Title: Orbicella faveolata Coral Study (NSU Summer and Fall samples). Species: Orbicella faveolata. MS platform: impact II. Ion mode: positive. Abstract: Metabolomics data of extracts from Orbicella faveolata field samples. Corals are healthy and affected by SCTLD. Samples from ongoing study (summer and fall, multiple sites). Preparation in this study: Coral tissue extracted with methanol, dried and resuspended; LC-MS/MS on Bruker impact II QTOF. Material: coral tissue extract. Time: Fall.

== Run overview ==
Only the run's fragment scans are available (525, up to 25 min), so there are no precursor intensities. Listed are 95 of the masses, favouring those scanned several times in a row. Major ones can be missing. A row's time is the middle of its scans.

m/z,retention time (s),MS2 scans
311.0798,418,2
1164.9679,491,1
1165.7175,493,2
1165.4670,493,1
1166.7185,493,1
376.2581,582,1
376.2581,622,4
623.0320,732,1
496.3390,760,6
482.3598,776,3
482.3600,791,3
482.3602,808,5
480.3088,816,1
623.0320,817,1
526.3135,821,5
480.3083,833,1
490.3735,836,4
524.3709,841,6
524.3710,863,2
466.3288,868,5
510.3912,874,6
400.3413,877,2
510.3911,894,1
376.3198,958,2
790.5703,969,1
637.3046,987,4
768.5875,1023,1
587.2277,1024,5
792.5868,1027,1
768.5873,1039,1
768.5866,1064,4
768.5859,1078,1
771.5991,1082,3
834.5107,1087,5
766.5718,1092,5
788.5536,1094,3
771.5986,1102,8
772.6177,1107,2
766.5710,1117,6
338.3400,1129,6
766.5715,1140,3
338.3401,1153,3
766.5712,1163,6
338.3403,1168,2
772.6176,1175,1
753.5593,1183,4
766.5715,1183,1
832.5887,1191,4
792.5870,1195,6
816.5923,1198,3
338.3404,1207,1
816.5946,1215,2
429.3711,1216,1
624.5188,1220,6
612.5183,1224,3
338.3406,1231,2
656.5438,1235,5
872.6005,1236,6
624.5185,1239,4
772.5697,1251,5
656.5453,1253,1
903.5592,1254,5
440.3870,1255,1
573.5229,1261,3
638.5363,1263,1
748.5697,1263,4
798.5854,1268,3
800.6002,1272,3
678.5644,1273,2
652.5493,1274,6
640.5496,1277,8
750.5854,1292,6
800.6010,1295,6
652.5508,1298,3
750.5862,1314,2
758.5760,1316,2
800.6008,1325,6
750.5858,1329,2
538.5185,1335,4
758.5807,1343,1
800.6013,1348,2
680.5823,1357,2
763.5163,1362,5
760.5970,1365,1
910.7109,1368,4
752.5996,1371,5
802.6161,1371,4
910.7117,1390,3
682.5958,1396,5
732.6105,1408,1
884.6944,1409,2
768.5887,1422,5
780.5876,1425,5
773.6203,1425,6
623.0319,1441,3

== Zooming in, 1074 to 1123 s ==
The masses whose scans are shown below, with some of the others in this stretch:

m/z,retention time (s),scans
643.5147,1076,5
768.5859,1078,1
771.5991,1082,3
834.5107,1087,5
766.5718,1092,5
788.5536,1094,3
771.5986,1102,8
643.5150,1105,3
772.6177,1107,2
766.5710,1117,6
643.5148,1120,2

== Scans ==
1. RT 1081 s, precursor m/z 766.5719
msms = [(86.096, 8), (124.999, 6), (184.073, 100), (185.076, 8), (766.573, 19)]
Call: [M+H]+ of PC O-36:5, C44H80NO7P (rule-based lipid annotation).
Annotated peaks:
  86.096 = C5H12N+
  124.999 = C2H6O4P+
  766.573 = C44H81NO7P+ precursor

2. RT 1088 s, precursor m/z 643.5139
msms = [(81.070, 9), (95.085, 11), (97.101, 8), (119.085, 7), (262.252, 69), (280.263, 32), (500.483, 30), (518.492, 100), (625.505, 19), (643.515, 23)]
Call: Ion C36H72N2O5P+, likely [M+H]+ of C36H71N2O5P; structure open.
Structure candidates for C36H71N2O5P [M+H]+, most likely first:
  CCCCCCCCCC=CCCC=CC(O)C(COP(=O)(O)CCN)NC(=O)CCCCCCCCCCCCCCC (0.57)
  not listed (0.43)
Annotated peaks:
  81.070 = C6H9+
  95.085 = C7H11+
  97.101 = C7H13+
  119.085 = C9H11+
  262.252 = C18H32N+
  280.263 = C18H34NO+
  500.483 = C34H62NO+
  518.492 = C34H64NO2+
  625.505 = C36H70N2O4P+
  643.515 = C36H72N2O5P+ precursor

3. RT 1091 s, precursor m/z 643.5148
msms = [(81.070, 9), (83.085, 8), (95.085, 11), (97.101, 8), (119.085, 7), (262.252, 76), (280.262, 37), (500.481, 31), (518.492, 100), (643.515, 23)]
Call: Ion C36H72N2O5P+, likely [M+H]+ of C36H71N2O5P; structure open.
Structure candidates for C36H71N2O5P [M+H]+, most likely first:
  CCCCCCCCCC=CCCC=CC(O)C(COP(=O)(O)CCN)NC(=O)CCCCCCCCCCCCCCC (0.57)
  not listed (0.43)
Annotated peaks:
  81.070 = C6H9+
  83.085 = C6H11+
  95.085 = C7H11+
  97.101 = C7H13+
  119.085 = C9H11+
  262.252 = C18H32N+
  280.262 = C18H34NO+
  500.481 = C34H62NO+
  518.492 = C34H64NO2+
  643.515 = C36H72N2O5P+ precursor

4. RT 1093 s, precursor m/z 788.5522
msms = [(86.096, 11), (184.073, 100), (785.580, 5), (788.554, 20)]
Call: This mass peaks at the same time as that of scan 1, and together they fit one molecule, C44H80NO7P, as [M+H]+ there and [M+Na]+ here. From this scan alone: Tentatively the lipid PC O-38:7;O (C46H80NO8P, [M+H-H2O]+). This scan alone may not settle the call.
Annotated peaks:
  86.096 = C5H12N+
  788.554 = C46H79NO7P+ precursor

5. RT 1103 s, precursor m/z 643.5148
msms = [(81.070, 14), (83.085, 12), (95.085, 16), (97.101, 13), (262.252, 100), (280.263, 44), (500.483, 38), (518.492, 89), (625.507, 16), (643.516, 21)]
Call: Ion C36H72N2O5P+, likely [M+H]+ of C36H71N2O5P; structure open.
Structure candidates for C36H71N2O5P [M+H]+, most likely first:
  CCCCCCCCCC=CCCC=CC(O)C(COP(=O)(O)CCN)NC(=O)CCCCCCCCCCCCCCC (0.57)
  not listed (0.43)
Annotated peaks:
  81.070 = C6H9+
  83.085 = C6H11+
  95.085 = C7H11+
  97.101 = C7H13+
  262.252 = C18H32N+
  280.263 = C18H34NO+
  500.483 = C34H62NO+
  518.492 = C34H64NO2+
  625.507 = C36H70N2O4P+
  643.516 = C36H72N2O5P+ precursor

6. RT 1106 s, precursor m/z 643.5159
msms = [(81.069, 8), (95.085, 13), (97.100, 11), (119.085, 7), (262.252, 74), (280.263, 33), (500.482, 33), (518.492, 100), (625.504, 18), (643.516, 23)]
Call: Ion C36H72N2O5P+, likely [M+H]+ of C36H71N2O5P; structure open.
Structure candidates for C36H71N2O5P [M+H]+, most likely first:
  CCCCCCCCCC=CCCC=CC(O)C(COP(=O)(O)CCN)NC(=O)CCCCCCCCCCCCCCC (0.57)
  not listed (0.43)
Annotated peaks:
  81.069 = C6H9+
  95.085 = C7H11+
  97.100 = C7H13+
  119.085 = C9H11+
  262.252 = C18H32N+
  280.263 = C18H34NO+
  500.482 = C34H62NO+
  518.492 = C34H64NO2+
  625.504 = C36H70N2O4P+
  643.516 = C36H72N2O5P+ precursor

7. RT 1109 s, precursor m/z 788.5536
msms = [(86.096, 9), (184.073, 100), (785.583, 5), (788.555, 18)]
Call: This mass peaks at the same time as that of scan 1, and together they fit one molecule, C44H80NO7P, as [M+H]+ there and [M+Na]+ here. Without that clue: Best ion formula, uncertain: C46H79NO7P+. This scan alone may not settle the call.
Annotated peaks:
  86.096 = C5H12N+
  788.555 = C46H79NO7P+ precursor

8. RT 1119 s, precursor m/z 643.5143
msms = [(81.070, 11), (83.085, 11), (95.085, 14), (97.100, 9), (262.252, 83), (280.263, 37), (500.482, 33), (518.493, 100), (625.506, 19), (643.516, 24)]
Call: Ion C36H72N2O5P+, likely [M+H]+ of C36H71N2O5P; structure open.
Structure candidates for C36H71N2O5P [M+H]+, most likely first:
  CCCCCCCCCC=CCCC=CC(O)C(COP(=O)(O)CCN)NC(=O)CCCCCCCCCCCCCCC (0.57)
  not listed (0.43)
Annotated peaks:
  81.070 = C6H9+
  83.085 = C6H11+
  95.085 = C7H11+
  97.100 = C7H13+
  262.252 = C18H32N+
  280.263 = C18H34NO+
  500.482 = C34H62NO+
  518.493 = C34H64NO2+
  625.506 = C36H70N2O4P+
  643.516 = C36H72N2O5P+ precursor

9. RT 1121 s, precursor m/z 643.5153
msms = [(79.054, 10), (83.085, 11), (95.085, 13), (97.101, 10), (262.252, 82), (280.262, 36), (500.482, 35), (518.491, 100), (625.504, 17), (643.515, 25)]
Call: Ion C36H72N2O5P+, likely [M+H]+ of C36H71N2O5P; structure open.
Structure candidates for C36H71N2O5P [M+H]+, most likely first:
  CCCCCCCCCC=CCCC=CC(O)C(COP(=O)(O)CCN)NC(=O)CCCCCCCCCCCCCCC (0.57)
  not listed (0.43)
Annotated peaks:
  79.054 = C6H7+
  83.085 = C6H11+
  95.085 = C7H11+
  97.101 = C7H13+
  262.252 = C18H32N+
  280.262 = C18H34NO+
  500.482 = C34H62NO+
  518.491 = C34H64NO2+
  625.504 = C36H70N2O4P+
  643.515 = C36H72N2O5P+ precursor

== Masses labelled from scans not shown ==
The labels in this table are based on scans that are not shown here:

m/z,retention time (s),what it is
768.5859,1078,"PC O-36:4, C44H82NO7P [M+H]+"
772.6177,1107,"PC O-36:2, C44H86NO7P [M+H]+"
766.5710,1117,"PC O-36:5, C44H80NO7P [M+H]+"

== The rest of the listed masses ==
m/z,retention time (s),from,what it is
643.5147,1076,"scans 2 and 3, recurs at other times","probably C36H71N2O5P [M+H]+ (perhaps background, or a peak's tail)"
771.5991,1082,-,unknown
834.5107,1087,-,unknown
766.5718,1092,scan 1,"PC O-36:5, C44H80NO7P [M+H]+"
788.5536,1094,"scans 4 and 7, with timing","tentatively PC O-38:7;O, C46H80NO8P [M+H-H2O]+, though it may just be [M+Na]+ of the molecule that gives 766.5718 (PC O-36:5)"
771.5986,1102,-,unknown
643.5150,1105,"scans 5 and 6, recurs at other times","probably C36H71N2O5P [M+H]+ (perhaps background, or a peak's tail)"
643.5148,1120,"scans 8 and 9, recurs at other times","probably C36H71N2O5P [M+H]+ (perhaps background, or a peak's tail)"